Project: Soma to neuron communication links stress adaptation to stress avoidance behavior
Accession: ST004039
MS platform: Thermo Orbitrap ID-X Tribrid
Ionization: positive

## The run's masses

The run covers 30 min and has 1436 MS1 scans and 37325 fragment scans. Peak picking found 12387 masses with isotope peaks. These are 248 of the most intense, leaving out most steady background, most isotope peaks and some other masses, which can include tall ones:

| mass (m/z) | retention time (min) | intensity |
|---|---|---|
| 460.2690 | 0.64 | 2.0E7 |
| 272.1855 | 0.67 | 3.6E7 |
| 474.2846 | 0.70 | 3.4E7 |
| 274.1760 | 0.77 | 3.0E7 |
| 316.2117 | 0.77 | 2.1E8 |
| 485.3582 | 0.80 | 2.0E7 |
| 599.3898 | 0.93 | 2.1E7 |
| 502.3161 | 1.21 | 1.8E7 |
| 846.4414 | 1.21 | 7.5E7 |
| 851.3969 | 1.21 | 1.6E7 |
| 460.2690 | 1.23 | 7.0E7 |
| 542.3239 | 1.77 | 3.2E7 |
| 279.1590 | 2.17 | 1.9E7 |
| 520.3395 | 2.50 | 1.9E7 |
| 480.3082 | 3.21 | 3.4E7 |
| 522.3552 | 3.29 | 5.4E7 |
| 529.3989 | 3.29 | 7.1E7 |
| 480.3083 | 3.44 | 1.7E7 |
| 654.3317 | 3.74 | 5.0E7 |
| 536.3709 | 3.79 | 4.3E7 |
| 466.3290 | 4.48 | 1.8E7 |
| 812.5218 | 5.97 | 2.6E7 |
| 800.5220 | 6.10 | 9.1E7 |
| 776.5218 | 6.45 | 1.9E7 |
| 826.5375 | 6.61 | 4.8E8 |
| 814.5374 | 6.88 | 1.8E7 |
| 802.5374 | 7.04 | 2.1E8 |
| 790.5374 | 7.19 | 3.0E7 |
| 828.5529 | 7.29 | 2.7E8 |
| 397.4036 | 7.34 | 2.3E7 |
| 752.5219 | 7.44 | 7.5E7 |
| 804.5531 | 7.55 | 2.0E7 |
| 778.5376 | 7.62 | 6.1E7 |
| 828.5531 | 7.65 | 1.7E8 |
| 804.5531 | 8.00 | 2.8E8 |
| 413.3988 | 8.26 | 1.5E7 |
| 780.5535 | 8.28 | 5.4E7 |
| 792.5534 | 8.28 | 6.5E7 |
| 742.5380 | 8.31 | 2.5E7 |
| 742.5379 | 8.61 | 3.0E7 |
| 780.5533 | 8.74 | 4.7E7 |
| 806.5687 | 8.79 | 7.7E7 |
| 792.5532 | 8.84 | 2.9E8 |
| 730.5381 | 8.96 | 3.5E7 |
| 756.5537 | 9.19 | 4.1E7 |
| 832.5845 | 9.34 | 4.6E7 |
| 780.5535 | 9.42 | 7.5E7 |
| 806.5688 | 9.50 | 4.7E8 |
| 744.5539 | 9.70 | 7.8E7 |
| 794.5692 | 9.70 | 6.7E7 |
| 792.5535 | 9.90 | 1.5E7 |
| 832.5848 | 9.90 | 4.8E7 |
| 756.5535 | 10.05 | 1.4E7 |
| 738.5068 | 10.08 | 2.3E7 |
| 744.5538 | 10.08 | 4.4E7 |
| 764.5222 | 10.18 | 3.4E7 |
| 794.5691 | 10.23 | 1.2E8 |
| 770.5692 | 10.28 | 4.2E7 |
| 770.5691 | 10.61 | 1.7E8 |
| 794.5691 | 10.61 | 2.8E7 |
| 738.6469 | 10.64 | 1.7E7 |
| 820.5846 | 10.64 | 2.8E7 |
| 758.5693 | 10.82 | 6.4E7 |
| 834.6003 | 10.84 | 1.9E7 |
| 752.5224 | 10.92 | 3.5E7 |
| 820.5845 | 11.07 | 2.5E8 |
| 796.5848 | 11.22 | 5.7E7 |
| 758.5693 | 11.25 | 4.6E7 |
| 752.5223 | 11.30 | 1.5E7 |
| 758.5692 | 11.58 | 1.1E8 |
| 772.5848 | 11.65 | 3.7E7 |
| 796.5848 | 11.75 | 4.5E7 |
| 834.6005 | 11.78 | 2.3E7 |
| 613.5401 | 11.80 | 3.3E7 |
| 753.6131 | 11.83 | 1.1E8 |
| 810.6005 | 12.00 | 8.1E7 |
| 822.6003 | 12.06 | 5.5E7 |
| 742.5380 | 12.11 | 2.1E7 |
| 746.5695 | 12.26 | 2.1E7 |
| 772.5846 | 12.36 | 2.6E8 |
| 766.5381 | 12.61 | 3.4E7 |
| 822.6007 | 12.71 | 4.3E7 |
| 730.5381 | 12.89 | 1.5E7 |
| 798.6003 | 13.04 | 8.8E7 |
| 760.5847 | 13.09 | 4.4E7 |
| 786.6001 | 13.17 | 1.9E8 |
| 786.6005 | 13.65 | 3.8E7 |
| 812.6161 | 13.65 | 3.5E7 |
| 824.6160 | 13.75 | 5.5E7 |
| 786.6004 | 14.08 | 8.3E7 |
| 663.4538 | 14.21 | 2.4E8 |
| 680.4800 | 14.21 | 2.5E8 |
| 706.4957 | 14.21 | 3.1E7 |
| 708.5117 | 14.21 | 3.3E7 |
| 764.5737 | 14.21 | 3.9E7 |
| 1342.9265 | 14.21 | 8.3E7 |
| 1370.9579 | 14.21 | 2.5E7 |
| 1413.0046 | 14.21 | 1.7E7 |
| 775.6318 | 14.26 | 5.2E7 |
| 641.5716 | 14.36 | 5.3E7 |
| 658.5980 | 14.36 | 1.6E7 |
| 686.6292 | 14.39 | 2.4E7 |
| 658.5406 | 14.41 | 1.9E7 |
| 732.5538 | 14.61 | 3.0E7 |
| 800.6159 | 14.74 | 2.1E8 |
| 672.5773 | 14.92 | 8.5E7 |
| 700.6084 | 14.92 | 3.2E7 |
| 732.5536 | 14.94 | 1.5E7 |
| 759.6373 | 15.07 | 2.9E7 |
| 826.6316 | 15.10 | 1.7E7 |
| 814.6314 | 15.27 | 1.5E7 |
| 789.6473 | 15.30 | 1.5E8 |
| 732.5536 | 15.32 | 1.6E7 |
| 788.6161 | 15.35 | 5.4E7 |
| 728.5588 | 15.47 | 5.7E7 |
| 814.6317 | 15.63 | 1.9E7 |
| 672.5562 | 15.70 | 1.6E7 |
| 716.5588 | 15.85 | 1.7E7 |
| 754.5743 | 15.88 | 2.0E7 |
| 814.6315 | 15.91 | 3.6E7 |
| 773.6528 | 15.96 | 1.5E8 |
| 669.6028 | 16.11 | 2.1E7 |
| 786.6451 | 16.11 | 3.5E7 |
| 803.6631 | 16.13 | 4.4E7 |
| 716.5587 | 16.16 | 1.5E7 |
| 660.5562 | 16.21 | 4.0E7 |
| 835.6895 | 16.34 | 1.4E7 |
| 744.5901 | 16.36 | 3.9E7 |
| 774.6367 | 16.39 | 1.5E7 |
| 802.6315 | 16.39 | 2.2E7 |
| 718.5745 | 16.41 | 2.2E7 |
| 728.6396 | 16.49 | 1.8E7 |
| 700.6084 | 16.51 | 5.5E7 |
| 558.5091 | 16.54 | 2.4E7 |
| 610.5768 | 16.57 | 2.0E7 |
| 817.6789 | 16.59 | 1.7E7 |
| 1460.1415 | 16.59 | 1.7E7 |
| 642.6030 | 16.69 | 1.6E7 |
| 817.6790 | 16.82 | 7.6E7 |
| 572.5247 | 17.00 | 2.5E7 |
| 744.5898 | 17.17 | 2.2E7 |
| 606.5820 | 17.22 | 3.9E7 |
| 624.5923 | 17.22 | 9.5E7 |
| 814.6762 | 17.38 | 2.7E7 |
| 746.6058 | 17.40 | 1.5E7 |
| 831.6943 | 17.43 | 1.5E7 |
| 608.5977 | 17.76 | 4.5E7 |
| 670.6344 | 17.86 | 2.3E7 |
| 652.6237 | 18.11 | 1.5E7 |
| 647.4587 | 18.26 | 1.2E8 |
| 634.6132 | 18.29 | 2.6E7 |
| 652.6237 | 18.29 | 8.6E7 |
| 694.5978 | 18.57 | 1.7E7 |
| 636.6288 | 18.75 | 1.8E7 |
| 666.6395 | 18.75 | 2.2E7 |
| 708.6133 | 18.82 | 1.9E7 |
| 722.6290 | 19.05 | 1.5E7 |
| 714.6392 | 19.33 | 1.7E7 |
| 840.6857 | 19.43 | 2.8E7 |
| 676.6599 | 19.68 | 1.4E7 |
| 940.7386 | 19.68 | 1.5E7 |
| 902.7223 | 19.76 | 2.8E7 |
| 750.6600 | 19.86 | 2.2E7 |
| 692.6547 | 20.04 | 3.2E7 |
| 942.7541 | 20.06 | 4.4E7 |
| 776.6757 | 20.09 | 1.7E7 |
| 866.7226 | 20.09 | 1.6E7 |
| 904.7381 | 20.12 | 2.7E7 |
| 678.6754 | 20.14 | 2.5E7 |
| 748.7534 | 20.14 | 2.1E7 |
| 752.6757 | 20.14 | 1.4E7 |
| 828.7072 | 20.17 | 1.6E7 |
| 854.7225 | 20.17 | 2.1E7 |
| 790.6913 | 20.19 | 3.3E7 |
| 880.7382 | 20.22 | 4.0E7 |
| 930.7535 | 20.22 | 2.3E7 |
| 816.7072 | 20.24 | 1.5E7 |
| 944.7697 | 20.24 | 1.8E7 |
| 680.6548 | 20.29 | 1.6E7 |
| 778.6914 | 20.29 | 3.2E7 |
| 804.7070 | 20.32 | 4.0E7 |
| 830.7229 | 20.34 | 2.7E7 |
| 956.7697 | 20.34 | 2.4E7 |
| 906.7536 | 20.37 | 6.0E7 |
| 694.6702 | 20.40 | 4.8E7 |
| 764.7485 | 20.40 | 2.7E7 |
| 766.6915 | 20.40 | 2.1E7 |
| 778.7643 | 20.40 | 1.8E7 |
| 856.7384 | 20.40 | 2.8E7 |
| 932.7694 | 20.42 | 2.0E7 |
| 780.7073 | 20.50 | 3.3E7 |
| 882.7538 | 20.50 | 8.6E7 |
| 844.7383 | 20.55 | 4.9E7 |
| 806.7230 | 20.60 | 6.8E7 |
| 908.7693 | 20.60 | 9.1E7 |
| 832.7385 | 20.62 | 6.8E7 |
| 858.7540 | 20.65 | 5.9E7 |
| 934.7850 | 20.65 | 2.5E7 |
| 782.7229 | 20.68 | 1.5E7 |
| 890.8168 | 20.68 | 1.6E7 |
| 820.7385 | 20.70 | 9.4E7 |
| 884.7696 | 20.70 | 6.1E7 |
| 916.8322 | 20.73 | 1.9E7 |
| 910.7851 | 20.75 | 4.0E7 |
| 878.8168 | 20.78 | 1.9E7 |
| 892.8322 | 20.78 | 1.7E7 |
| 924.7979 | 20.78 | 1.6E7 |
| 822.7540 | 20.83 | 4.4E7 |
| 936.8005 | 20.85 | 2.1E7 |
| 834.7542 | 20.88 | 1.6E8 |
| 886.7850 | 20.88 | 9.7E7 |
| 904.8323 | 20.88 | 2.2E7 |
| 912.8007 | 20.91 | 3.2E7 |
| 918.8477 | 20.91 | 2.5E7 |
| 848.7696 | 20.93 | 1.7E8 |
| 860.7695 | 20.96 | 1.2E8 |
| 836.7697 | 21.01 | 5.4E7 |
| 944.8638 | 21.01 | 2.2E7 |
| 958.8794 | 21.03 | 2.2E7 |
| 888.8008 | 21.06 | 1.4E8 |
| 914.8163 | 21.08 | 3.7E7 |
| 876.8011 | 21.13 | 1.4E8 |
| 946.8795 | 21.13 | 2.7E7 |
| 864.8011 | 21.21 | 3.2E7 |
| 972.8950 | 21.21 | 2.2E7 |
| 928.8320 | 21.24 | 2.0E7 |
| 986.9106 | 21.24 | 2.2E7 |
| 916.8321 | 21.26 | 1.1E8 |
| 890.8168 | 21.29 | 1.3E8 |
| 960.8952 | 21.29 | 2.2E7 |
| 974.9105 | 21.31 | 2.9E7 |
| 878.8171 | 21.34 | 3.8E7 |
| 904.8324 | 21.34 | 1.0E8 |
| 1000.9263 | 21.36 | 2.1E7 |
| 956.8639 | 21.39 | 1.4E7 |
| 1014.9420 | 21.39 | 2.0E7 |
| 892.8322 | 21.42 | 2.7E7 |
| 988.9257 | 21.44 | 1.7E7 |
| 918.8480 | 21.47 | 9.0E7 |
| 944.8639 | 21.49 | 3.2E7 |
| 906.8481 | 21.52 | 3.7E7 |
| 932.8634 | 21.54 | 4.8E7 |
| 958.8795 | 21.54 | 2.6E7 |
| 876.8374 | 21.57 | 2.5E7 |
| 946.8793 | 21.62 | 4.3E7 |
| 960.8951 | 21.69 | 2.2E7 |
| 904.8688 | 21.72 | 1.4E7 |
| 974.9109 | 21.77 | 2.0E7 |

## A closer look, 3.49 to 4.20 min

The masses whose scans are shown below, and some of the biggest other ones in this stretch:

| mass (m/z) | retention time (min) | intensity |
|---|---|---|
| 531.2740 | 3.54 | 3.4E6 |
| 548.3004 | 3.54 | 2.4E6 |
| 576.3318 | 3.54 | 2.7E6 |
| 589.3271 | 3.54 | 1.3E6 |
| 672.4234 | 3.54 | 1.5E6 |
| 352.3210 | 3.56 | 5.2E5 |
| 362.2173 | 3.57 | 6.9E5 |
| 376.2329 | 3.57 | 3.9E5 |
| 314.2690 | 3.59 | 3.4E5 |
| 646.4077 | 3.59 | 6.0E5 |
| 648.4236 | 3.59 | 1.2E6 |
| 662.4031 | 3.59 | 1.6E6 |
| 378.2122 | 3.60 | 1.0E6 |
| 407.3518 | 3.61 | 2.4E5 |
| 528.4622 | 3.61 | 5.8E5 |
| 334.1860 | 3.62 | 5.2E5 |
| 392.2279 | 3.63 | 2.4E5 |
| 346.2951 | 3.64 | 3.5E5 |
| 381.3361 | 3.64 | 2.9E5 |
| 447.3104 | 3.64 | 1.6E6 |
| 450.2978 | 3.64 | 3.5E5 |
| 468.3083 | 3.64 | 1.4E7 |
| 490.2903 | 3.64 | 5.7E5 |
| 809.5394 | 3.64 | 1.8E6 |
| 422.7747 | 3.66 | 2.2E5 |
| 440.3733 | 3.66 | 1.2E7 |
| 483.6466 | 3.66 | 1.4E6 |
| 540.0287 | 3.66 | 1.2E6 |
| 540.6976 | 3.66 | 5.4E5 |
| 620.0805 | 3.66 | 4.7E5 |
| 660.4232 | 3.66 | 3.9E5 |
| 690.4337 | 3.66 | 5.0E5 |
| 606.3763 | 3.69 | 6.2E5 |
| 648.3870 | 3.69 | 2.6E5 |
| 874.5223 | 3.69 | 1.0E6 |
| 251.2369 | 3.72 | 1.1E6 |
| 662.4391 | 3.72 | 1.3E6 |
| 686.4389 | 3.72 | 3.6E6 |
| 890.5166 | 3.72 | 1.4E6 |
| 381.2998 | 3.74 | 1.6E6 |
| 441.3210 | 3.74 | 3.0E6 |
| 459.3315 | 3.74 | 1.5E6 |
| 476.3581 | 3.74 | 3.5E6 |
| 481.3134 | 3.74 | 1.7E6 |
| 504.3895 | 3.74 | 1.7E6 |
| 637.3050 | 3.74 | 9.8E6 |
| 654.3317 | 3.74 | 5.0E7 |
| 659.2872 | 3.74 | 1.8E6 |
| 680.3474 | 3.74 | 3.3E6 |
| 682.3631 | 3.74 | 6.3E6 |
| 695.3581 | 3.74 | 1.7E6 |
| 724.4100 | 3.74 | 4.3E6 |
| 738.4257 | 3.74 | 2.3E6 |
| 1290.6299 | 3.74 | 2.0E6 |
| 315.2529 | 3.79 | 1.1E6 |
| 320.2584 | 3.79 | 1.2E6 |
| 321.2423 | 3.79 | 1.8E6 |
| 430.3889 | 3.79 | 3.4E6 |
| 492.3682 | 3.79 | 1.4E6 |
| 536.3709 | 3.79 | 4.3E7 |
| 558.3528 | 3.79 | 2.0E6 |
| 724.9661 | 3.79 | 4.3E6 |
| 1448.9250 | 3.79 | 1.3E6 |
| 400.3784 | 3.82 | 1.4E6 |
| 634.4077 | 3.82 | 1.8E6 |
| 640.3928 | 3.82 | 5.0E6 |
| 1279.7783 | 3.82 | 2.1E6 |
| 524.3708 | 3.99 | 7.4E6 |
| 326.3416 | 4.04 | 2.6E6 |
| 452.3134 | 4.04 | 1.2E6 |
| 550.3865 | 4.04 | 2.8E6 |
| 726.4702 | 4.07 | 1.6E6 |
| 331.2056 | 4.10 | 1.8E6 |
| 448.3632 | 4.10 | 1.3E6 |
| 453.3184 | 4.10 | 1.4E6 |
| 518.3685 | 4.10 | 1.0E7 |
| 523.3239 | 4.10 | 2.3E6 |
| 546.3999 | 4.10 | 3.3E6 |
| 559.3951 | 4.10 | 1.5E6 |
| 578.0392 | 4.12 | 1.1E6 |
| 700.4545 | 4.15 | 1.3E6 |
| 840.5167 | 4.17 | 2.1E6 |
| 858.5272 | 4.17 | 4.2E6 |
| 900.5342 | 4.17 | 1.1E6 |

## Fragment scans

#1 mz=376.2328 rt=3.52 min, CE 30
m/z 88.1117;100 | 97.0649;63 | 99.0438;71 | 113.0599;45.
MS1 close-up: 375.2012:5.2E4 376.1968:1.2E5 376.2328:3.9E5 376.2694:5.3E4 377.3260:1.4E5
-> Tentative composition C18H34NO7+. Another ion of the same compound would help confirm this.
Fragment ions:
  88.1117: C5H14N+
  97.0649: C6H9O+
  99.0438: C5H7O2+
  113.0599: C6H9O2+

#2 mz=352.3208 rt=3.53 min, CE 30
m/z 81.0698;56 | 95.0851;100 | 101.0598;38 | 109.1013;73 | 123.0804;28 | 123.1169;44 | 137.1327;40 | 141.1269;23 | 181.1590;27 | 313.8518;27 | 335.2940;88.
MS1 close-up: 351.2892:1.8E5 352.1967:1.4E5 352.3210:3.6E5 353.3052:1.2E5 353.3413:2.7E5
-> Ion formula C22H42NO2+; adduct and structure open.
Fragment ions:
  81.0698: C6H9+
  95.0851: C7H11+
  101.0598: C5H9O2+
  109.1013: C8H13+
  123.0804: C8H11O+
  123.1169: C9H15+
  137.1327: C10H17+
  141.1269: C9H17O+
  181.1590: C12H21O+
  335.2940: C22H39O2+

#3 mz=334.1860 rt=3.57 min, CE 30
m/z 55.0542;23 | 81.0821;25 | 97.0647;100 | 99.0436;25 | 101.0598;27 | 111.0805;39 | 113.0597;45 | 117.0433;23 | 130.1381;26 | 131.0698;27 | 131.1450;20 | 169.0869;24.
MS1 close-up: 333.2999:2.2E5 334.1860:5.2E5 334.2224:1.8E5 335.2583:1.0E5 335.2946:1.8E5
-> Ion C15H28NO7+, likely [M+NH4]+ of C15H24O7; structure open.
Fragment ions:
  55.0542: C4H7+
  97.0647: C6H9O+
  99.0436: C5H7O2+
  101.0598: C5H9O2+
  111.0805: C7H11O+
  113.0597: C6H9O2+
  131.0698: C6H11O3+

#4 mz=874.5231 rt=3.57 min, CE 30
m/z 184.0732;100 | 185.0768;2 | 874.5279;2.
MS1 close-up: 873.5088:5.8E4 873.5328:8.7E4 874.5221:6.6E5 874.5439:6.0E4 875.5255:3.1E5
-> Tentative composition C46H78NNaO11P+. Another ion of the same compound would help confirm this.

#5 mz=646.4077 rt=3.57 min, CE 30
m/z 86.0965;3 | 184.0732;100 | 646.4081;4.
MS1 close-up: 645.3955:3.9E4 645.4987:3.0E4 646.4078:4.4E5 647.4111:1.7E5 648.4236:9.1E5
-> Tentative composition C33H61NO9P+.
Fragment ions:
  184.0732: C5H15NO4P+
  646.4081: C33H61NO9P+ precursor

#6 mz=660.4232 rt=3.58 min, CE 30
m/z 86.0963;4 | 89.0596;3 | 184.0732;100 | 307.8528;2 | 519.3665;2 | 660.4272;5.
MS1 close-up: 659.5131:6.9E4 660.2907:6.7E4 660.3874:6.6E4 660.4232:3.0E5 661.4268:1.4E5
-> Tentatively the lipid PS O-28:3 (C34H62NO9P, [M+H]+). A better scan would help confirm this.
Fragment ions:
  184.0732: C5H15NO4P+
  660.4272: C34H63NO9P+ precursor

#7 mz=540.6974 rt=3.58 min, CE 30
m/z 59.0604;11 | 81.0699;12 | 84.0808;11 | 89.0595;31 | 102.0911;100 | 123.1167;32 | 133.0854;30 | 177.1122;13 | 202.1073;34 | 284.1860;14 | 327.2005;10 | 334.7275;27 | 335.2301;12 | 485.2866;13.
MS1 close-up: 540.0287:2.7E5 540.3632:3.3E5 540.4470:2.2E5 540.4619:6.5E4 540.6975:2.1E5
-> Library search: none. No confident formula. Fragments with one fitting formula: 133.0854 C6H13O3+, 123.1167 C9H15+, 102.0911 C5H12NO+, 89.0595 C4H9O2+, 84.0808 C5H10N+, 81.0699 C6H9+, 59.0604 C2H7N2+. Commonly read as 133.0854 (polyethylene glycol unit), 89.0595 (polyethylene glycol unit), though other structures fit. The spectrum may be mixed.

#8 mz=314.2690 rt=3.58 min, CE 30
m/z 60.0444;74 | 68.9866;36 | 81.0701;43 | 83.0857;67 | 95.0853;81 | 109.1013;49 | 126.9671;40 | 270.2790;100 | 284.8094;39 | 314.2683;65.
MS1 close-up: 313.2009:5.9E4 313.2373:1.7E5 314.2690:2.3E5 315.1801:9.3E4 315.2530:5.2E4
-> Tentative composition C18H36NO3+.
Fragment ions:
  60.0444: C2H6NO+
  81.0701: C6H9+
  83.0857: C6H11+
  95.0853: C7H11+
  109.1013: C8H13+
  270.2790: C17H36NO+
  314.2683: C18H36NO3+ precursor

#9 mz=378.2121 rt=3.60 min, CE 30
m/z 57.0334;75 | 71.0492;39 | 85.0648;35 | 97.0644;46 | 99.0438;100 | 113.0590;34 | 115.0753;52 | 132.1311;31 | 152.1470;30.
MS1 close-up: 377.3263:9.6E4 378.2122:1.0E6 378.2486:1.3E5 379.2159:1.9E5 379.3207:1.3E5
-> Tentative composition C17H32NO8+.
Chance of each structure for C17H28O8 [M+NH4]+:
  C(OCC(COCC1CO1)(COCC1CO1)COCC1CO1)C1CO1 0.16
  other 0.84
Fragment ions:
  57.0334: C3H5O+
  71.0492: C4H7O+
  85.0648: C5H9O+
  97.0644: C6H9O+
  99.0438: C5H7O2+
  113.0590: C6H9O2+
  115.0753: C6H11O2+

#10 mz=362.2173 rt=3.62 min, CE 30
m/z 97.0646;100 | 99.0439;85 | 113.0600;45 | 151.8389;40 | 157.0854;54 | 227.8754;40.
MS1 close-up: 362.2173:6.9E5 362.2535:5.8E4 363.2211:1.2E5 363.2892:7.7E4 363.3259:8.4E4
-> Tentative composition C17H32NO7+. A better scan would help confirm this.
Chance of each structure for C17H28O7 [M+NH4]+:
  [6-oxo-6-(2-prop-2-enoyloxyethoxy)hexyl] 6-hydroxyhexanoate, C=CC(=O)OCCOC(=O)CCCCCOC(=O)CCCCCO 0.25
  other 0.75
Fragment ions:
  97.0646: C6H9O+
  99.0439: C5H7O2+
  113.0600: C6H9O2+
  157.0854: C8H13O3+

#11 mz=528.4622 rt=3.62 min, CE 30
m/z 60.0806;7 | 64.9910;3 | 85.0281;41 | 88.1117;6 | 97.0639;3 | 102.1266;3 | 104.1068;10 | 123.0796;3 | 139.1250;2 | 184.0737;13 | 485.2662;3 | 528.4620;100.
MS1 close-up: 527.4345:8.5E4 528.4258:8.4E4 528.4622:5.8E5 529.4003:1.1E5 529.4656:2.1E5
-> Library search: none. No confident formula. Fragments with one fitting formula: 104.1068 C5H14NO+, 88.1117 C5H14N+, 85.0281 C4H5O2+, 60.0806 C3H10N+. Commonly read as 104.1068 (choline), 85.0281 (the acylcarnitine marker), though other structures fit.

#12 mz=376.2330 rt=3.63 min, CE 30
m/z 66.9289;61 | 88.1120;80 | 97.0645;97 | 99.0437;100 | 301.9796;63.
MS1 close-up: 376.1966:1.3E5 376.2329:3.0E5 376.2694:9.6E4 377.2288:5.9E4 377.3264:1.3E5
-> Tentative composition C18H34NO7+.
Fragment ions:
  88.1120: C5H14N+
  97.0645: C6H9O+
  99.0437: C5H7O2+

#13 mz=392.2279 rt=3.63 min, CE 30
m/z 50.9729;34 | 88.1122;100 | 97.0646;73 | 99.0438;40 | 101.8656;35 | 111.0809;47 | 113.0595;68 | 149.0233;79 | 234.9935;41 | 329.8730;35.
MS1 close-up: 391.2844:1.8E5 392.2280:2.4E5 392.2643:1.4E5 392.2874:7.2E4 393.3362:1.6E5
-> Tentative composition C18H34NO8+. A better scan would help confirm this. The spectrum may be mixed.
Fragment ions:
  88.1122: C5H14N+
  97.0646: C6H9O+
  99.0438: C5H7O2+
  111.0809: C7H11O+
  113.0595: C6H9O2+
  149.0233: C8H5O3+

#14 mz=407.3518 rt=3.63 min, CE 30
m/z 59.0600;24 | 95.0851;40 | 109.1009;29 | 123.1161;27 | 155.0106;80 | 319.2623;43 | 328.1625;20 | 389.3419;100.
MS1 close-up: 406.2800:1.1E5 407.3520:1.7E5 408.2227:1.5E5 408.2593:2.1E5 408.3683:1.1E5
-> Ion formula C26H47O3+; adduct and structure open.

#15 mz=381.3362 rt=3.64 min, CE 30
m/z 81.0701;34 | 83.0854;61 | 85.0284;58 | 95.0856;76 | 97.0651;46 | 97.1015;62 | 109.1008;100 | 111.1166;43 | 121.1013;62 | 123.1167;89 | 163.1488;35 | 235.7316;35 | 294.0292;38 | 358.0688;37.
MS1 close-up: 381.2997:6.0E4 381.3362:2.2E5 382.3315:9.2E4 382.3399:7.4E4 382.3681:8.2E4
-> Ion formula C24H45O3+; adduct and structure open.
Fragment ions:
  81.0701: C6H9+
  83.0854: C6H11+
  85.0284: C4H5O2+
  95.0856: C7H11+
  97.0651: C6H9O+
  97.1015: C7H13+
  109.1008: C8H13+
  111.1166: C8H15+
  121.1013: C9H13+
  123.1167: C9H15+
  163.1488: C12H19+

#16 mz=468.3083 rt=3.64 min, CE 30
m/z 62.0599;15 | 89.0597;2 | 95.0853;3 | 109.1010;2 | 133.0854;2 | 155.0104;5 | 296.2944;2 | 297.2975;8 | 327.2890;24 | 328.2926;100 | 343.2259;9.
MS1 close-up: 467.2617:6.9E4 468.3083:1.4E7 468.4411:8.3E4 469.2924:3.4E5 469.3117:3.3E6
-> Ion formula C22H47NO7P+; adduct and structure open.

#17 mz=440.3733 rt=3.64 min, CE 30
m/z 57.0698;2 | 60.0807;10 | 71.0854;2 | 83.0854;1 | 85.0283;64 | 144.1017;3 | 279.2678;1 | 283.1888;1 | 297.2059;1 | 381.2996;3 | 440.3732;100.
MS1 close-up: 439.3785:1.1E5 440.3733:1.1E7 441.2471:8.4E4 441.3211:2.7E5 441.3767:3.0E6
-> Lipid: CAR 19:1 (C26H49NO4, [M+H]+).
Fragment ions:
  60.0807: C3H10N+
  85.0283: C4H5O2+
  144.1017: C7H14NO2+
  381.2996: C23H41O4+
  440.3732: C26H50NO4+ precursor

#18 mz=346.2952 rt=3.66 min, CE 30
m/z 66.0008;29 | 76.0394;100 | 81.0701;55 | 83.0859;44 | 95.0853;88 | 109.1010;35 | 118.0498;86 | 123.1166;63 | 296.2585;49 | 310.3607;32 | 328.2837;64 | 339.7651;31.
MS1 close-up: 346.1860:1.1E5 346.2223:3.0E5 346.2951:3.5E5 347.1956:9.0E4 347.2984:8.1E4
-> Ion C19H40NO4+, likely [M+H]+ of C19H39NO4; structure open.
Fragment ions:
  76.0394: C2H6NO2+
  81.0701: C6H9+
  83.0859: C6H11+
  95.0853: C7H11+
  109.1010: C8H13+
  118.0498: C4H8NO3+
  123.1166: C9H15+
  296.2585: C18H34NO2+
  328.2837: C19H38NO3+

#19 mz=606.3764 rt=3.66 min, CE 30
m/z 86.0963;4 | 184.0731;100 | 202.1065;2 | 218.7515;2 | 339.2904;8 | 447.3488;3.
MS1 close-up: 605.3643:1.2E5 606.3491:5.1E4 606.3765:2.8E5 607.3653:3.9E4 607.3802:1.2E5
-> Ion C30H57NO9P+, likely [M+H]+ of C30H56NO9P; structure open. Class: Glycerophospholipids.
Fragment ions:
  184.0731: C5H15NO4P+

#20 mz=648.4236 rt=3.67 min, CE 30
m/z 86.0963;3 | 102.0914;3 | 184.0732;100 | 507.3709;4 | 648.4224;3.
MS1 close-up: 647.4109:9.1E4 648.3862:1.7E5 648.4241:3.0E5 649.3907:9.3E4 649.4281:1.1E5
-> Tentative composition C33H63NO9P+. Class: Glycerophospholipids. A better scan would help confirm this.
Fragment ions:
  184.0732: C5H15NO4P+
  648.4224: C33H63NO9P+ precursor

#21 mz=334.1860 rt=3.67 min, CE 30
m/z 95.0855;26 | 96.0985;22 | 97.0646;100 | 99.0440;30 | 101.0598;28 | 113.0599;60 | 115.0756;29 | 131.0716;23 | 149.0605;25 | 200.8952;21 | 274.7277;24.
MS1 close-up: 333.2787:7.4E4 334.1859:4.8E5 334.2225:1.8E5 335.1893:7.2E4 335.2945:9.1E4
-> Ion C15H28NO7+, likely [M+NH4]+ of C15H24O7; structure open.
Fragment ions:
  95.0855: C7H11+
  97.0646: C6H9O+
  99.0440: C5H7O2+
  101.0598: C5H9O2+
  113.0599: C6H9O2+
  115.0756: C6H11O2+

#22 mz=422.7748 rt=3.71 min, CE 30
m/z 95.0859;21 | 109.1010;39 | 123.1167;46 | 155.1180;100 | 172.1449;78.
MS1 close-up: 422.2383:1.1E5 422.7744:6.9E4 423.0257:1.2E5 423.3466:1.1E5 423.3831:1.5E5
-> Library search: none. No confident formula. Fragments with one fitting formula: 155.1180 C8H15N2O+, 123.1167 C9H15+, 109.1010 C8H13+. The spectrum may be mixed.

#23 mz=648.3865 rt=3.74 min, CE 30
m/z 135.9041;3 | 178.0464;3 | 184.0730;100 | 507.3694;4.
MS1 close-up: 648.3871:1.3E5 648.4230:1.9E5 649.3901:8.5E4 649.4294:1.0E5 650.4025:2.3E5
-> Tentative composition C32H59NO10P+. Class: Glycerophospholipids. A better scan would help confirm this. The spectrum may be mixed.
Fragment ions:
  184.0730: C5H15NO4P+

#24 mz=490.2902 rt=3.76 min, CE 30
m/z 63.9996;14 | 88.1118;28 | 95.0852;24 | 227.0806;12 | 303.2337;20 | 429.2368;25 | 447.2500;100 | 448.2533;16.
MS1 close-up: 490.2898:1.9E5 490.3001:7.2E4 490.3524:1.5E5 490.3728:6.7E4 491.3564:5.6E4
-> Ion formula C22H46NNaO7P+; adduct and structure open. A better scan would help confirm this. The spectrum may be mixed.

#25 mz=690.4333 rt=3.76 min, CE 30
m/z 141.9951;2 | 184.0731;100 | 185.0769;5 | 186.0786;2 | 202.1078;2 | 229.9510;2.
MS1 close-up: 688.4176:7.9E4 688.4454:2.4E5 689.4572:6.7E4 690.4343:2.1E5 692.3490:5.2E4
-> Tentatively the lipid PS 29:2 (C35H64NO10P, [M+H]+).
Fragment ions:
  184.0731: C5H15NO4P+

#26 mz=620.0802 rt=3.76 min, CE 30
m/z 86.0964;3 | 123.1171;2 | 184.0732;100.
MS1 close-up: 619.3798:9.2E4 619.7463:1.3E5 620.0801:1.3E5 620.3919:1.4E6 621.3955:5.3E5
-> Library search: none. Ranked ion formulas (unconfirmed): C26H23NO15P+ 0.14. The spectrum may be mixed.

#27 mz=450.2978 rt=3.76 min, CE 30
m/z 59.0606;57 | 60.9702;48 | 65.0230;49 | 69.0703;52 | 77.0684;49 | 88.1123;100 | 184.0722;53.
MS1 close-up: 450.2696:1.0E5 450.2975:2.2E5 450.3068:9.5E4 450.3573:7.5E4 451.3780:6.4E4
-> Tentative composition C22H45NO6P+. The spectrum may be mixed.
Fragment ions:
  65.0230: CH5O3+
  69.0703: C5H9+
  88.1123: C5H14N+
  184.0722: C5H15NO4P+

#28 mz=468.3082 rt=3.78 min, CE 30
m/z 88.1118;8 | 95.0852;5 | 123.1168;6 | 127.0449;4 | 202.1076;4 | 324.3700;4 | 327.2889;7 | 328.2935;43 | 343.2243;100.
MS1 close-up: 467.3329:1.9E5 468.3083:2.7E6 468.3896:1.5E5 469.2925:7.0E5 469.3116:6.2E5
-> Tentative composition C22H47NO7P+. Class: Glycerophospholipids.
Fragment ions:
  88.1118: C5H14N+
  95.0852: C7H11+
  123.1168: C9H15+
  202.1076: C9H16NO4+
  327.2889: C20H39O3+
  343.2243: C15H36O6P+

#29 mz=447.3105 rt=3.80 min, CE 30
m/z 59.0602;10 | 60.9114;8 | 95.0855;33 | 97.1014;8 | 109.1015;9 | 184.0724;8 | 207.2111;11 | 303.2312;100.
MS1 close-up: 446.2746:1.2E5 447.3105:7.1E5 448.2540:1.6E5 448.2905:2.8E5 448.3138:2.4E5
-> Tentative composition C27H43O5+.
Chance of each structure for C27H42O5 [M+H]+:
  CC(C)=CCCC(C)C1CCC(C)c2c1cc(C)c(OC1OC(C)C(O)C(O)C1C)c2O 0.08
  CC(C)CCCC(C)C1CCC2C(=CC(=O)OC3(C)CCC(O)CC3=O)C(=O)CCC21C 0.04
  other 0.88
Fragment ions:
  95.0855: C7H11+
  97.1014: C7H13+
  109.1015: C8H13+
  207.2111: C15H27+
  303.2312: C20H31O2+

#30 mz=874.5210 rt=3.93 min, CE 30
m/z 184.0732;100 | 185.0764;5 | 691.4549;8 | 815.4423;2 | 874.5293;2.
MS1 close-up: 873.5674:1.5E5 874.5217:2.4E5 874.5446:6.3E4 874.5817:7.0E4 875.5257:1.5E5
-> Tentative composition C46H78NNaO11P+. Another ion of the same compound would help confirm this.

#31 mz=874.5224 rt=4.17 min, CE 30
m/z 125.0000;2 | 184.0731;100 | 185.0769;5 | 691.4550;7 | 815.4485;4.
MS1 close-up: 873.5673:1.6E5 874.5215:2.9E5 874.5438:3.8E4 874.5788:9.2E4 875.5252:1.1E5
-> Tentative composition C46H78NNaO11P+. Class: Glycerophospholipids. Another ion of the same compound would help confirm this.

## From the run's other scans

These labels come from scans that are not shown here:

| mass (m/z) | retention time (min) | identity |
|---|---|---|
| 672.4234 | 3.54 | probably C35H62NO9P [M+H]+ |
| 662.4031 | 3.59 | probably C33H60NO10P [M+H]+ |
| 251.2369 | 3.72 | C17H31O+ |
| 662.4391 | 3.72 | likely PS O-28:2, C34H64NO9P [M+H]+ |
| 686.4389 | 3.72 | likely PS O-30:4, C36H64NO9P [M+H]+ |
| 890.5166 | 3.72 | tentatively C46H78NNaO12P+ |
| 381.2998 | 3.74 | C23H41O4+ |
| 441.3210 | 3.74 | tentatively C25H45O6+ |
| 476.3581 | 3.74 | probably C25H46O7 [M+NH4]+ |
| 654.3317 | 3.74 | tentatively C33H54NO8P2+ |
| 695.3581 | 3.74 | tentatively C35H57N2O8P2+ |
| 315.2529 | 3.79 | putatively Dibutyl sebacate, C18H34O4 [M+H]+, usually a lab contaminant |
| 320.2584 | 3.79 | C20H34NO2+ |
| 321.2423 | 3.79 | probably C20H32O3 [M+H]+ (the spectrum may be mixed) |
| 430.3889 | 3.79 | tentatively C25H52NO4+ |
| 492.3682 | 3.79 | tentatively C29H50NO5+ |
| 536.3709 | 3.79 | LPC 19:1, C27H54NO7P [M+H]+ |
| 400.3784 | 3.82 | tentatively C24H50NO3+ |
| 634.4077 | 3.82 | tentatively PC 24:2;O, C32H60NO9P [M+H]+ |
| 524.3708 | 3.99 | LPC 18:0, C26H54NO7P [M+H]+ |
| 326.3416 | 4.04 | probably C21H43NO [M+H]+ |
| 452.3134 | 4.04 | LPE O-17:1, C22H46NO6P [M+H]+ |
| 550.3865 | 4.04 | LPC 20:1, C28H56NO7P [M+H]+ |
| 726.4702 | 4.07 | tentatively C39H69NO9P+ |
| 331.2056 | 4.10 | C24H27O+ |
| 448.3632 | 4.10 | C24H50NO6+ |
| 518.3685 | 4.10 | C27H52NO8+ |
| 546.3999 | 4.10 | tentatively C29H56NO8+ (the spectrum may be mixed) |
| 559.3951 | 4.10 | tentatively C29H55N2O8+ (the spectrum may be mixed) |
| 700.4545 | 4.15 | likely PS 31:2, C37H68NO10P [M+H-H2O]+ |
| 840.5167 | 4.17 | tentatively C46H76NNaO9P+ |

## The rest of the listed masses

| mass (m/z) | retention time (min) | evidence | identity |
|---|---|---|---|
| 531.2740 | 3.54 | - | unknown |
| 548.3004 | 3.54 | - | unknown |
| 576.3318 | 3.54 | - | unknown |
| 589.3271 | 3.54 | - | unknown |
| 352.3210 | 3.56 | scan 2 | C22H42NO2+ |
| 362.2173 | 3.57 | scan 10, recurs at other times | tentatively C17H32NO7+ (perhaps background, or a peak's tail) |
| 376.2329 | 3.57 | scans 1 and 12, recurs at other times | tentatively C18H34NO7+ (perhaps background, or a peak's tail) |
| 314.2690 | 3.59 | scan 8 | tentatively C18H36NO3+ |
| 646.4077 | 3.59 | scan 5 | tentatively C33H61NO9P+ |
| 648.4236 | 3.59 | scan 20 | tentatively C33H63NO9P+ |
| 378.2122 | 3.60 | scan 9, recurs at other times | tentatively C17H32NO8+ (perhaps background, or a peak's tail) |
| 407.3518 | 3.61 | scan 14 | probably C26H47O3+ |
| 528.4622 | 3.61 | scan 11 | unknown |
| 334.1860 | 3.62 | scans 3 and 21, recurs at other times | probably C15H24O7 [M+NH4]+ (perhaps background, or a peak's tail) |
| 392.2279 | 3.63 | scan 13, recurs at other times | tentatively C18H34NO8+ (the spectrum may be mixed) (perhaps background, or a peak's tail) |
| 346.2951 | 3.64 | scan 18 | probably C19H39NO4 [M+H]+ |
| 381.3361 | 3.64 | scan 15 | C24H45O3+ |
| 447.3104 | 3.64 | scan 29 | tentatively C27H43O5+ |
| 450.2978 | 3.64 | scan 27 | tentatively C22H45NO6P+ (the spectrum may be mixed) |
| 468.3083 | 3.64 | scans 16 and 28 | probably C22H47NO7P+ |
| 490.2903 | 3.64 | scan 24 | probably C22H46NNaO7P+ (the spectrum may be mixed) |
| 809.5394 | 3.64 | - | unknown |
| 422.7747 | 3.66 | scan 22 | unknown |
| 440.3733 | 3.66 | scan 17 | CAR 19:1, C26H49NO4 [M+H]+ |
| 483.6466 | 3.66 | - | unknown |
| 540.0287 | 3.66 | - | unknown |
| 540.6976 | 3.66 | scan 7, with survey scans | probably an isotope peak of 540.0287 |
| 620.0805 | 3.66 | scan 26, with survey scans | probably an isotope peak of 619.7462 |
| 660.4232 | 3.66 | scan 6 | tentatively PS O-28:3, C34H62NO9P [M+H]+ |
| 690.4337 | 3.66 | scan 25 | tentatively PS 29:2, C35H64NO10P [M+H]+ |
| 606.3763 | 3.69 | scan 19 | probably C30H56NO9P [M+H]+ |
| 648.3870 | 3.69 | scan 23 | tentatively C32H59NO10P+ (the spectrum may be mixed) |
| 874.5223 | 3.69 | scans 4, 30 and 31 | tentatively C46H78NNaO11P+ |
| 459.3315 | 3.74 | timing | probably [M+H]+ of the molecule that gives 476.3581 (C25H46O7) |
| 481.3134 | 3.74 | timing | probably [M+Na]+ of the molecule that gives 476.3581 (C25H46O7) |
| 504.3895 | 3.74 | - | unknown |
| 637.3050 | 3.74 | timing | probably [M+H]+ of the molecule that gives 654.3317 (tentatively C33H50O8P2) |
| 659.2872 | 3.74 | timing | probably [M+Na]+ of the molecule that gives 654.3317 (tentatively C33H50O8P2) |
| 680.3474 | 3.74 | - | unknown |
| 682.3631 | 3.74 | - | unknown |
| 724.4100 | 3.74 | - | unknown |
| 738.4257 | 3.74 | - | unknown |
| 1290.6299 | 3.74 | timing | probably [2M+NH4]+ of the molecule that gives 654.3317 (tentatively C33H50O8P2) |
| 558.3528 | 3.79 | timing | probably [M+Na]+ of the molecule that gives 536.3709 (LPC 19:1) |
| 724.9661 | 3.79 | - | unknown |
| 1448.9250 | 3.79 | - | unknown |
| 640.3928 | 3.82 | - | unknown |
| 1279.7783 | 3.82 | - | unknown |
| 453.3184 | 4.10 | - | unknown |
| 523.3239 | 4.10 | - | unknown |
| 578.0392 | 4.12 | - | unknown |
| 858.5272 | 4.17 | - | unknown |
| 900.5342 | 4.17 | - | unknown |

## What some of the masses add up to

- At 3.74 min, 3 masses probably come from one molecule, C25H46O7: 476.3581 [M+NH4]+, 459.3315 [M+H]+ and 481.3134 [M+Na]+.
- At 3.74 min, 4 masses probably come from one molecule, C33H50O8P2: 654.3317 [M+NH4]+, 637.3050 [M+H]+, 659.2872 [M+Na]+ and 1290.6299 [2M+NH4]+.
- At 3.79 min, 2 masses probably come from one molecule, LPC 19:1 (C27H54NO7P): 536.3709 [M+H]+ and 558.3528 [M+Na]+.